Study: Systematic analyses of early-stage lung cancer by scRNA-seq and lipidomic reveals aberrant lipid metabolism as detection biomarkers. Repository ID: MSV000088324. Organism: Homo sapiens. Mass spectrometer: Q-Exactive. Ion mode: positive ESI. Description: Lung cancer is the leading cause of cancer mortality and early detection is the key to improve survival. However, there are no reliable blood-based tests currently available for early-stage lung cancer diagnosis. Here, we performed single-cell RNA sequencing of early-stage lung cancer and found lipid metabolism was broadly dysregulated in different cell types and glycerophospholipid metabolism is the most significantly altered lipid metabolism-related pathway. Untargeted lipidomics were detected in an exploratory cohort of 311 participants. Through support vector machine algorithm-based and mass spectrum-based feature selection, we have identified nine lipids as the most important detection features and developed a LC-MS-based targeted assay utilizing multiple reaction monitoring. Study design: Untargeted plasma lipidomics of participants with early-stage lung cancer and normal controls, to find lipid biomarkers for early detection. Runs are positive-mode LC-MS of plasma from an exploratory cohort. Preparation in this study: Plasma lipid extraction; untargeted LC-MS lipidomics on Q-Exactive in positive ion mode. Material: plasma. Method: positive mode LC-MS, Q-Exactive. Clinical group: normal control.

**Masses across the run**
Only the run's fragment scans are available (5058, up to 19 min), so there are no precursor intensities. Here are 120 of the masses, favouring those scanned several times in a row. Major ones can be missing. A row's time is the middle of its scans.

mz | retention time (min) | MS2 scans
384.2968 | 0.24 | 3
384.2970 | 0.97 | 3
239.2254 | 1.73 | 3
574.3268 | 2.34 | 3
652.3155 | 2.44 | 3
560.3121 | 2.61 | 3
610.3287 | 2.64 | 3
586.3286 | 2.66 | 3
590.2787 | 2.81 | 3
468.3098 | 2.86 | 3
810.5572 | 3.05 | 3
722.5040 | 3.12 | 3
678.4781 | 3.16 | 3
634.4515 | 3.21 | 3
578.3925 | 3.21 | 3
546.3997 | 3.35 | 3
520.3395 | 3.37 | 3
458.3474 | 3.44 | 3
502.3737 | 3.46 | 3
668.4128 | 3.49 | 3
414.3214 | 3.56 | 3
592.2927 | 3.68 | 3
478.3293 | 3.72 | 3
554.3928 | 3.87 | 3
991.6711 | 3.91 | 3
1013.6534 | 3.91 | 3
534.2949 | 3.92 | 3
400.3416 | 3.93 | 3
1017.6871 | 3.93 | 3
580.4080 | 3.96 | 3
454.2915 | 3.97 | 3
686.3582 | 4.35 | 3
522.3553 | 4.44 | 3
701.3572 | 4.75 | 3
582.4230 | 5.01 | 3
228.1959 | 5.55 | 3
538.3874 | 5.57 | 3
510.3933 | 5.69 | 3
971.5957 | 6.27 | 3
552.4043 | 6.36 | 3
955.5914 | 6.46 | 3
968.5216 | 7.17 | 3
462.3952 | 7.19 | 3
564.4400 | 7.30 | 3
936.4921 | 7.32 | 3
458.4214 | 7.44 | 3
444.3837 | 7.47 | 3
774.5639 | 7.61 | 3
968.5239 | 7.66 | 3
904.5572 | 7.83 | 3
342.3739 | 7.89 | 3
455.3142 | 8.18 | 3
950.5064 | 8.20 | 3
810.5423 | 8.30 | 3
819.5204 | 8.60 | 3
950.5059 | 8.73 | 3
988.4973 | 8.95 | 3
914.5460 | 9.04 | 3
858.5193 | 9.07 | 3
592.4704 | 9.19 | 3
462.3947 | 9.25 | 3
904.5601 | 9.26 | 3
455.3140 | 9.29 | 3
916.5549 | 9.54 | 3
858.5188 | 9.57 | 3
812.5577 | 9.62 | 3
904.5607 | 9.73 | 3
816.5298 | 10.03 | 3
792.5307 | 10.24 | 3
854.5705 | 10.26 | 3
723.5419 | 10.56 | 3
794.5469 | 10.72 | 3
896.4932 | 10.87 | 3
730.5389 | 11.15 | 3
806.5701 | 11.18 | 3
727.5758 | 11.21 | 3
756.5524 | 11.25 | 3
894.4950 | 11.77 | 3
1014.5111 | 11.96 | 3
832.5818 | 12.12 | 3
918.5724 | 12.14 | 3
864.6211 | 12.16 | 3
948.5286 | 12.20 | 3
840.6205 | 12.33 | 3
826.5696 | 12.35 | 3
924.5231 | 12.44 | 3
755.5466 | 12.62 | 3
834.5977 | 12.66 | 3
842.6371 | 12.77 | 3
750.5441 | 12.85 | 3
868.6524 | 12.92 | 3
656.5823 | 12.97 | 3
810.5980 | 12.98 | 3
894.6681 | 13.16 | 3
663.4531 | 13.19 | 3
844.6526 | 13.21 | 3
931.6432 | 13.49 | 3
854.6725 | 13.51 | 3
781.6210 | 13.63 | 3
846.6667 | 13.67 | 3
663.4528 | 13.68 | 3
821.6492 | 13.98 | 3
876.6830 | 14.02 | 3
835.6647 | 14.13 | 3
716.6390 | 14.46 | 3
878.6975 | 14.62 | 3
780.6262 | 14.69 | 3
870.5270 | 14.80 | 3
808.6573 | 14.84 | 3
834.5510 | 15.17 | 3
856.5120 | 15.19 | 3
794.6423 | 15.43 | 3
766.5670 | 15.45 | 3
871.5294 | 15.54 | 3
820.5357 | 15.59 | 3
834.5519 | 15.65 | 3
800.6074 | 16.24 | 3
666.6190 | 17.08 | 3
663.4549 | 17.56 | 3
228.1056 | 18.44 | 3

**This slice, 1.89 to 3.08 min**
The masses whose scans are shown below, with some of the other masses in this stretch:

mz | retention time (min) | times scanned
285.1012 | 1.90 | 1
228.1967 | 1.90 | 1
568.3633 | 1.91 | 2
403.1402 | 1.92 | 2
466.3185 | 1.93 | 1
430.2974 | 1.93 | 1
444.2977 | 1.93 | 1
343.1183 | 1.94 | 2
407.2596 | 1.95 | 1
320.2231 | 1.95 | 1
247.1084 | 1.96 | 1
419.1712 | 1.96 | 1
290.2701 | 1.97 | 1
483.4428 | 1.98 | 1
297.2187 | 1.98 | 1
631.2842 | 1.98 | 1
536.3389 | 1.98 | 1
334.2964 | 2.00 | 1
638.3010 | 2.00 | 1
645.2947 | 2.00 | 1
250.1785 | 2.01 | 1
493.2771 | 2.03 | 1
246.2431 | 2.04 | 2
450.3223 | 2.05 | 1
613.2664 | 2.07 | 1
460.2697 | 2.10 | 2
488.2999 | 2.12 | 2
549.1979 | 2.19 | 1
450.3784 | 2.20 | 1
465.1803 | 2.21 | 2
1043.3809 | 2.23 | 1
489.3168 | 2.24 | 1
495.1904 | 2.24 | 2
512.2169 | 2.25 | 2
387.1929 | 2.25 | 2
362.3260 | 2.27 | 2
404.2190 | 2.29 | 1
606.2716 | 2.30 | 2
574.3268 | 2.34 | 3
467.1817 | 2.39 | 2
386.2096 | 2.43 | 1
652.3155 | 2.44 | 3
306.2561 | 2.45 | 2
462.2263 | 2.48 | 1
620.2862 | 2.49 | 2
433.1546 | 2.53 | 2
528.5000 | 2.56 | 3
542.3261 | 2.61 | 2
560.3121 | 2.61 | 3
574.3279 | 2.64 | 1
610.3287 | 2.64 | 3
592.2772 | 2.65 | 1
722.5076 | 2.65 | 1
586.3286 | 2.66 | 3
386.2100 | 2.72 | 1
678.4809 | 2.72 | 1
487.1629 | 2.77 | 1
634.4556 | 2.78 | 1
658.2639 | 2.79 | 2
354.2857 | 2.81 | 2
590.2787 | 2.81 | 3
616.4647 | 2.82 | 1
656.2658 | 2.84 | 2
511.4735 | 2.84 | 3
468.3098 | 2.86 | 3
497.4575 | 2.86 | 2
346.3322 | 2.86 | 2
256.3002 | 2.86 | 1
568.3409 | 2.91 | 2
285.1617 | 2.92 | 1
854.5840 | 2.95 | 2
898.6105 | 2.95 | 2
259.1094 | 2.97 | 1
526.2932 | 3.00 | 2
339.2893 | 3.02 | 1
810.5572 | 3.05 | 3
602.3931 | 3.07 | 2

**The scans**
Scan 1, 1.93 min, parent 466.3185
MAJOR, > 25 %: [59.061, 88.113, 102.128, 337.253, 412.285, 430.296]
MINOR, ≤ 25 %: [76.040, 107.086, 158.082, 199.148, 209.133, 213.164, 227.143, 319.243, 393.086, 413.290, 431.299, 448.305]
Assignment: Likely glycocholic acid, CC(CCC(=O)NCC(=O)O)C1CCC2C3C(O)CC4CC(O)CCC4(C)C3CC(O)C12C (C26H43NO6, [M+H]+). Estimated probability 0.80.
Possible structures for C26H43NO6 [M+H]+ (probability): 80% glycocholic acid, CC(CCC(=O)NCC(=O)O)C1CCC2C3C(O)CC4CC(O)CCC4(C)C3CC(O)C12C; 7% CC(CCC(=O)NCC(=O)O)C1CCC2C3(O)CCC4CC(O)CCC4(C)C3CC(O)C12C; 13% none of these

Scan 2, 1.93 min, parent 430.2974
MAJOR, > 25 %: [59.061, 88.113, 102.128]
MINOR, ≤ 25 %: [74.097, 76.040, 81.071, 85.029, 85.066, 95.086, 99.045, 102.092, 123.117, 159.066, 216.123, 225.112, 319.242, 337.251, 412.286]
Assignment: Comes out with scan 1, and together they fit one molecule, C26H43NO6, as [M+H]+ there and [M+H-2H2O]+ here. The ion is then C26H40NO4+.

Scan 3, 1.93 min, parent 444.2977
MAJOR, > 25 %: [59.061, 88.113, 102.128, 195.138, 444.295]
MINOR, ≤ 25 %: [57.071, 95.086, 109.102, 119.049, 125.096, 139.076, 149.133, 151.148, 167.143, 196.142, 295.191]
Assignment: By mass alone: 109.102 C8H13+, 102.128 C6H16N+, 95.086 C7H11+, 88.113 C5H14N+, 59.061 C2H7N2+. No formula scored well. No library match.

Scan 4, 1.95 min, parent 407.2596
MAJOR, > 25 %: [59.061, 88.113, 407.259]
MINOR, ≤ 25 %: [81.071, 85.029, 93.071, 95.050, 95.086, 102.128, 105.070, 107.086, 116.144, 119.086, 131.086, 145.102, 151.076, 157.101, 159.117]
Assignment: By mass alone: 102.128 C6H16N+, 93.071 C7H9+, 88.113 C5H14N+, 85.029 C4H5O2+, 59.061 C2H7N2+. No formula scored well. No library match.

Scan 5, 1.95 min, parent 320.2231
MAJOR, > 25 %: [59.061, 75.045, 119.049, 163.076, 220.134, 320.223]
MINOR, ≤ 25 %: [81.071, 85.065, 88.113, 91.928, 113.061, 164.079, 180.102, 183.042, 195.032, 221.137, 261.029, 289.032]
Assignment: Likely formula C19H29NO3 ([M+H]+, ion C19H30NO3+). Estimated probability 0.74.

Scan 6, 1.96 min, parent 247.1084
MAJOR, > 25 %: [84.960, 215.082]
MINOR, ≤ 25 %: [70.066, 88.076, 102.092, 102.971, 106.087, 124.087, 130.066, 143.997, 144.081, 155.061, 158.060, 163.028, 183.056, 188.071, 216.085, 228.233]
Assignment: Likely formula C13H14N2O3 ([M+H]+, ion C13H15N2O3+). Estimated probability 0.72.

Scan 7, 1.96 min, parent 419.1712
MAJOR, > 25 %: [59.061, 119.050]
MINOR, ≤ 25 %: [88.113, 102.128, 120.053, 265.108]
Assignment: By mass alone: 102.128 C6H16N+, 88.113 C5H14N+, 59.061 C2H7N2+. Ranked ion formulas (unconfirmed): C23H23N4O4+, score 0.49. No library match.

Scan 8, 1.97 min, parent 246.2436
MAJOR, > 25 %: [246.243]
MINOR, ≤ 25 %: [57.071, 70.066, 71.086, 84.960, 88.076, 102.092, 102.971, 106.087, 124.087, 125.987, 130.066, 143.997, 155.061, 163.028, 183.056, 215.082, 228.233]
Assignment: Composition C14H32NO2+; not identified further. Estimated probability 0.92.

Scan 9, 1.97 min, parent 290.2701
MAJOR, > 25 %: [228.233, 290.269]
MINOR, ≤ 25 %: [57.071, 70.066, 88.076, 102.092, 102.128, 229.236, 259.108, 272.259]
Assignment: Likely 2-[decyl-[2-(2-hydroxyethoxy)ethyl]amino]ethanol, CCCCCCCCCCN(CCO)CCOCCO or a close isomer (C16H35NO3, [M+H]+). Estimated probability 0.71.

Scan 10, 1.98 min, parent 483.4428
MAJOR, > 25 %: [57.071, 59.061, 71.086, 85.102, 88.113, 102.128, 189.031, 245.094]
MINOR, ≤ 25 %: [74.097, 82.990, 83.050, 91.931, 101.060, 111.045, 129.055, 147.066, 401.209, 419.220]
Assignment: Composition C30H59O4+; not identified further. A better scan would help confirm this. Much of the strong signal is not assigned to this ion.

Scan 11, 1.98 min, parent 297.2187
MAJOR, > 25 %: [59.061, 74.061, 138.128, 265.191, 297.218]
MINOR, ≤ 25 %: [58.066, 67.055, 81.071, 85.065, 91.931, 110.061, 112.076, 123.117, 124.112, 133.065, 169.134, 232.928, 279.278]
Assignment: By mass alone: 138.128 C9H16N+, 81.071 C6H9+, 74.061 C3H8NO+, 67.055 C5H7+, 59.061 C2H7N2+. Ranked ion formulas (unconfirmed): C16H29N2O3+, score 0.22. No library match.

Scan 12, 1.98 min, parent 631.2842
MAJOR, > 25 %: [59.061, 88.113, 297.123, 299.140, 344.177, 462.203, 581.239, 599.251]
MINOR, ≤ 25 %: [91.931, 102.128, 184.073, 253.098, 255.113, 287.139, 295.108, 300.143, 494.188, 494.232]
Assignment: By mass alone: 102.128 C6H16N+, 88.113 C5H14N+, 59.061 C2H7N2+. No formula scored well. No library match.

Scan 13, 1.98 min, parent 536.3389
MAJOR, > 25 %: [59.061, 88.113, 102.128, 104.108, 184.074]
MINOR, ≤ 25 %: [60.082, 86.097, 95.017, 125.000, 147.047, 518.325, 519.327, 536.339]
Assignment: By mass alone: 104.108 C5H14NO+, 102.128 C6H16N+, 88.113 C5H14N+, 86.097 C5H12N+, 59.061 C2H7N2+. No formula scored well. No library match.

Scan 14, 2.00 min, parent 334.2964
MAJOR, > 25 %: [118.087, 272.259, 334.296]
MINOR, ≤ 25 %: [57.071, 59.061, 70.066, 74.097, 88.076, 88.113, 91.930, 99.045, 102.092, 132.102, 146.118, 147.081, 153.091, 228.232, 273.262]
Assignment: Likely formula C18H40NO4 ([M]+, ion C18H40NO4+). Estimated probability 0.70.
Possible structures (probability): 12% CCCCCCCCCC[N+](CCO)(CCO)CCOCCO as [M]+ (in silico); 7% 2-[2-[decyl-[2-(2-hydroxyethoxy)ethyl]amino]ethoxy]ethanol, CCCCCCCCCCN(CCOCCO)CCOCCO as [M+H]+; 81% none of these

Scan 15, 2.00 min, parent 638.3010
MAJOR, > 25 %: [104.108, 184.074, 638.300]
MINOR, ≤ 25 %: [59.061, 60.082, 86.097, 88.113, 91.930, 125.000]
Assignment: By mass alone: 104.108 C5H14NO+, 88.113 C5H14N+, 86.097 C5H12N+, 60.082 C3H10N+, 59.061 C2H7N2+. No formula scored well. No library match.

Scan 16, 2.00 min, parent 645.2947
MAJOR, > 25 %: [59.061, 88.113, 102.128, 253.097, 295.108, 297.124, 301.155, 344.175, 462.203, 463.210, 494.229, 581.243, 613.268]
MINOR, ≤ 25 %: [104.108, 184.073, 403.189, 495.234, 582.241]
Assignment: Likely formula C35H40N4O8 ([M+H]+, ion C35H41N4O8+). Estimated probability 0.75.
Possible structures for C35H40N4O8 [M+H]+ (probability): 19% C=CC1=C(C)C(=C(OC)c2[nH]c(C(OC)c3[nH]c(C=C4NC(=O)C(C)=C4C=C)c(C)c3CCC(=O)O)c(CCC(=O)O)c2C)NC1=O; 81% none of these

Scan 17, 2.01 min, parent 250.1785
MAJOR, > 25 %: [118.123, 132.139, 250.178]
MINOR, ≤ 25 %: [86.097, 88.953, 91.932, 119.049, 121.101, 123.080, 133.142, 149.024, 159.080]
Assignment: Likely formula C13H25NO2 ([M+Na]+, ion C13H25NNaO2+). This ion alone may not settle the call. Estimated probability 0.71.

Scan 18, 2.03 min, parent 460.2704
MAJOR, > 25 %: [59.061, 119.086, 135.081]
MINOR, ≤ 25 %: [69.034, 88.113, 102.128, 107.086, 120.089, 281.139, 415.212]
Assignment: Neutral losses: C2H7N to 415.212. By mass alone: 119.086 C9H11+, 107.086 C8H11+, 102.128 C6H16N+, 88.113 C5H14N+, 59.061 C2H7N2+. No formula scored well. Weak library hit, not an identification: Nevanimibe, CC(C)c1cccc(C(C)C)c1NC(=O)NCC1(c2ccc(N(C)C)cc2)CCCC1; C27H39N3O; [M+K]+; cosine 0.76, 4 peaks.

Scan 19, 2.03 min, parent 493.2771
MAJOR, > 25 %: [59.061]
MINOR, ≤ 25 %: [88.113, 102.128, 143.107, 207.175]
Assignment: By mass alone: 102.128 C6H16N+, 88.113 C5H14N+, 59.061 C2H7N2+. No formula scored well. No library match.

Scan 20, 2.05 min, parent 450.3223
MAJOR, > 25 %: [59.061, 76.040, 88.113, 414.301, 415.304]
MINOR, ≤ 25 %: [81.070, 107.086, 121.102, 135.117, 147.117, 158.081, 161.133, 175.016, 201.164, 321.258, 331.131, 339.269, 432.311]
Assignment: Neutral losses: 2 H2O to 414.301. Likely formula C26H43NO5 ([M+H]+, ion C26H44NO5+). Estimated probability 0.99.
Possible structures for C26H43NO5 [M+H]+ (probability): 7% glycodeoxycholic acid, CC(CCC(=O)NCC(=O)O)C1CCC2C3CCC4CC(O)CCC4(C)C3CC(O)C12C; 4% Glycoursodeoxycholic acid, CC(CCC(=O)NCC(=O)O)C1CCC2C3C(O)CC4CC(O)CCC4(C)C3CCC12C; 89% none of these

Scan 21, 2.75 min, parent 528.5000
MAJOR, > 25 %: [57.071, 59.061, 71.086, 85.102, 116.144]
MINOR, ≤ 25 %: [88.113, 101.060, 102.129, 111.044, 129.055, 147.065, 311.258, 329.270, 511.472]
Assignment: Composition C32H66NO4+; not identified further. Estimated probability 0.93.

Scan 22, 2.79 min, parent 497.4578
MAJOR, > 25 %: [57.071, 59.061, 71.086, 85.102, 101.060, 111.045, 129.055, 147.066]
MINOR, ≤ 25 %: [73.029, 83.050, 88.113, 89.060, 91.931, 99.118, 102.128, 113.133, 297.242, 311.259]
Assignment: Composition C31H61O4+; not identified further. Estimated probability 0.99.

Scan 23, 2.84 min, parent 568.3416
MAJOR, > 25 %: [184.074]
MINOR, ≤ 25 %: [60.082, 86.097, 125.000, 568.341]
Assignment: lysophosphatidylcholine; LPC 22:6; C30H50NO7P; [M+H]+.

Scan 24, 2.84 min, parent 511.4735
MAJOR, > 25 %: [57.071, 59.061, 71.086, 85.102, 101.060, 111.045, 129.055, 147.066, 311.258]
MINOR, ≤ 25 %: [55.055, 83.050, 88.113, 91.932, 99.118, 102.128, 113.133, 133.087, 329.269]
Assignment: Composition C32H63O4+; not identified further. Estimated probability 0.99.

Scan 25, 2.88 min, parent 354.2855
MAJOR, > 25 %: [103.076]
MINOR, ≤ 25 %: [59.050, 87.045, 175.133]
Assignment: Likely formula C17H36O6 ([M+NH4]+, ion C17H40NO6+). Estimated probability 0.95.
Possible structures for C17H36O6 [M+NH4]+ (probability): 42% CCCCOCCOCCOCOCCOCCOCCCC; 58% none of these

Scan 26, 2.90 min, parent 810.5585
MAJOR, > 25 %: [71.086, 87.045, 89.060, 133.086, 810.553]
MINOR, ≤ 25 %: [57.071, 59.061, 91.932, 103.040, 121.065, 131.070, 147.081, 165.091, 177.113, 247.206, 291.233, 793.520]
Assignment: Likely formula C41H76O14 ([M+NH4]+, ion C41H80NO14+). Estimated probability 0.95.
Possible structures for C41H76O14 [M+NH4]+ (probability): 46% CCCCCCCCCc1ccc(OCCOCCOCCOCCOCCOCCOCCOCCOCCOCCOCCOCCOCCO)cc1; 7% CCCCCCC(C)(C)c1ccc(OCCOCCOCCOCCOCCOCCOCCOCCOCCOCCOCCOCCOCCO)cc1; 5% CCC(C)CCC(CC)c1ccc(OCCOCCOCCOCCOCCOCCOCCOCCOCCOCCOCCOCCOCCO)cc1; 4% CCCCCC(C)(CC)c1ccc(OCCOCCOCCOCCOCCOCCOCCOCCOCCOCCOCCOCCOCCO)cc1; 38% none of these

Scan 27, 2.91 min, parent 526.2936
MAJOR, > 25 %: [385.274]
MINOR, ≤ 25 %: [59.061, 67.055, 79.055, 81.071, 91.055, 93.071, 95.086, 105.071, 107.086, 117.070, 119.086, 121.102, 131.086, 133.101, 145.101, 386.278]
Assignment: LPE 22:6, C27H44NO7P, [M+H]+; lysophosphatidylethanolamine by its class-specific fragments.

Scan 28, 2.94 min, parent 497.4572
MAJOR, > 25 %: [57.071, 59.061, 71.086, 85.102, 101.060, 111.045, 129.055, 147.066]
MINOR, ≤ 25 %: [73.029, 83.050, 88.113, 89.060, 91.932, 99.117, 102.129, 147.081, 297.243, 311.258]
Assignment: Composition C31H61O4+; not identified further. Estimated probability 0.99.

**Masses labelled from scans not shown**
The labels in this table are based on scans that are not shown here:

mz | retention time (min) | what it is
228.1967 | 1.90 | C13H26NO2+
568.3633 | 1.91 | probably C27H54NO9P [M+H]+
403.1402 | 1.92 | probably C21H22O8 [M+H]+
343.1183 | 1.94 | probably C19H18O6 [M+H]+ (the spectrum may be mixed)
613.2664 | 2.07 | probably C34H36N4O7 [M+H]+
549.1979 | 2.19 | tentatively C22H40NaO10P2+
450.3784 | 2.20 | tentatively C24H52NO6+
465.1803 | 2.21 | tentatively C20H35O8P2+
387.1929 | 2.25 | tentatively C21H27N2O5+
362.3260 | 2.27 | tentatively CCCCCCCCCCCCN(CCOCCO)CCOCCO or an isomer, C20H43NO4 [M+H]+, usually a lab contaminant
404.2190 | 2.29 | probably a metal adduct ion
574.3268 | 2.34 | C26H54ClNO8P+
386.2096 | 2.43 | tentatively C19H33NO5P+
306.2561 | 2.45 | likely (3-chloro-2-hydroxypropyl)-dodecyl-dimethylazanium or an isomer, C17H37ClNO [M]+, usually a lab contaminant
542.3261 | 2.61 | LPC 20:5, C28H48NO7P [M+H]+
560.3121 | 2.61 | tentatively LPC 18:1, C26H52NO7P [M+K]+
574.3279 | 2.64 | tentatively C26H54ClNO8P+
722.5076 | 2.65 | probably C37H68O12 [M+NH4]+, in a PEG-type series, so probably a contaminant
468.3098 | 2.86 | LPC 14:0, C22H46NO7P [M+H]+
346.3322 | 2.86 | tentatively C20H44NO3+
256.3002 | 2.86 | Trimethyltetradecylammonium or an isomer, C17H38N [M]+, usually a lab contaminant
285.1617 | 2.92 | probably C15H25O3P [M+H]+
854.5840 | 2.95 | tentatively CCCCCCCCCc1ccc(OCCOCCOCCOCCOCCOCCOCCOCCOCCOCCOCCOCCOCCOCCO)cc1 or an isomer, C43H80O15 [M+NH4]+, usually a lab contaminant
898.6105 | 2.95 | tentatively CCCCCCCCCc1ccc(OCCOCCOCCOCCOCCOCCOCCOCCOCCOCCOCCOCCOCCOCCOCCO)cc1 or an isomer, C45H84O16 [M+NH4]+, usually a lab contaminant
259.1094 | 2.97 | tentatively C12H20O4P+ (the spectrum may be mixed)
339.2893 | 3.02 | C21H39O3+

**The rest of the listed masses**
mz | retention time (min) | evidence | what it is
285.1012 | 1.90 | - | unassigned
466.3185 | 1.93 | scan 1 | likely glycocholic acid, C26H43NO6 [M+H]+
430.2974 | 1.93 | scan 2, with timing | probably [M+H-2H2O]+ of the molecule that gives 466.3185 (likely glycocholic acid)
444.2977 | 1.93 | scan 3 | unassigned
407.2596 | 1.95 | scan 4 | unassigned
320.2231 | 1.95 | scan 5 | probably C19H29NO3 [M+H]+
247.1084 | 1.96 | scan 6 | probably C13H14N2O3 [M+H]+
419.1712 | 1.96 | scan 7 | unassigned
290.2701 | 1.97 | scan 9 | likely 2-[decyl-[2-(2-hydroxyethoxy)ethyl]amino]ethanol or an isomer, C16H35NO3 [M+H]+, usually a lab contaminant
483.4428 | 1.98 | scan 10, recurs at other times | probably C30H59O4+ (the spectrum may be mixed) (perhaps background, or a peak's tail)
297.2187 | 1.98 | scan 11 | unassigned
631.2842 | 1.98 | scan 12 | unassigned
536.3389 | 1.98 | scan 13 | unassigned
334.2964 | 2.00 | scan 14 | probably C18H40NO4 [M]+
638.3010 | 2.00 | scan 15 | unassigned
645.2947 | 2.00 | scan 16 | probably C35H40N4O8 [M+H]+
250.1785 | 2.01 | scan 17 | probably C13H25NO2 [M+Na]+
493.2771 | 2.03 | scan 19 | unassigned
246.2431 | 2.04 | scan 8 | C14H32NO2+
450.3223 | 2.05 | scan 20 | probably C26H43NO5 [M+H]+
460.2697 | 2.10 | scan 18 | unassigned
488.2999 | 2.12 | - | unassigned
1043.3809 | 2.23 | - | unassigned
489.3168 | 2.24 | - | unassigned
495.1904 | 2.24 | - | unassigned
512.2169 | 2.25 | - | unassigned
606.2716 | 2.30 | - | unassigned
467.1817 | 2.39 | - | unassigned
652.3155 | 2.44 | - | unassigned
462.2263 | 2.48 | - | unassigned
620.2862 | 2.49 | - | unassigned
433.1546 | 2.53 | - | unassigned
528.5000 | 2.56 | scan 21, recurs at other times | C32H66NO4+ (perhaps background, or a peak's tail)
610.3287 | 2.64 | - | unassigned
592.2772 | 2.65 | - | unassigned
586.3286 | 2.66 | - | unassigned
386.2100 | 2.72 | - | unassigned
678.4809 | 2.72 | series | likely a PEG-type polymer or detergent, in a series with steps of C2H4O
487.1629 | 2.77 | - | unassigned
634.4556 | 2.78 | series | likely a PEG-type polymer or detergent, in a series with steps of C2H4O
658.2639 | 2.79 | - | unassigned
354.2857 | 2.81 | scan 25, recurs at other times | probably C17H36O6 [M+NH4]+ (perhaps background, or a peak's tail)
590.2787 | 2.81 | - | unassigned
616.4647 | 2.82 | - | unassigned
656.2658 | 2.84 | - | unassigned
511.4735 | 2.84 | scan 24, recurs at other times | C32H63O4+ (perhaps background, or a peak's tail)
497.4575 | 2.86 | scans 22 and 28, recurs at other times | C31H61O4+ (perhaps background, or a peak's tail)
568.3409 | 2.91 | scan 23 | LPC 22:6, C30H50NO7P [M+H]+
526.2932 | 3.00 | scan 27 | LPE 22:6, C27H44NO7P [M+H]+
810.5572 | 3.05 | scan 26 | probably C41H76O14 [M+NH4]+, in a PEG-type series, so probably a contaminant
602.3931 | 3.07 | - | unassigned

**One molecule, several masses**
- At 1.93 min, 2 masses probably come from one molecule, likely glycocholic acid (C26H43NO6): 466.3185 [M+H]+ and 430.2974 [M+H-2H2O]+.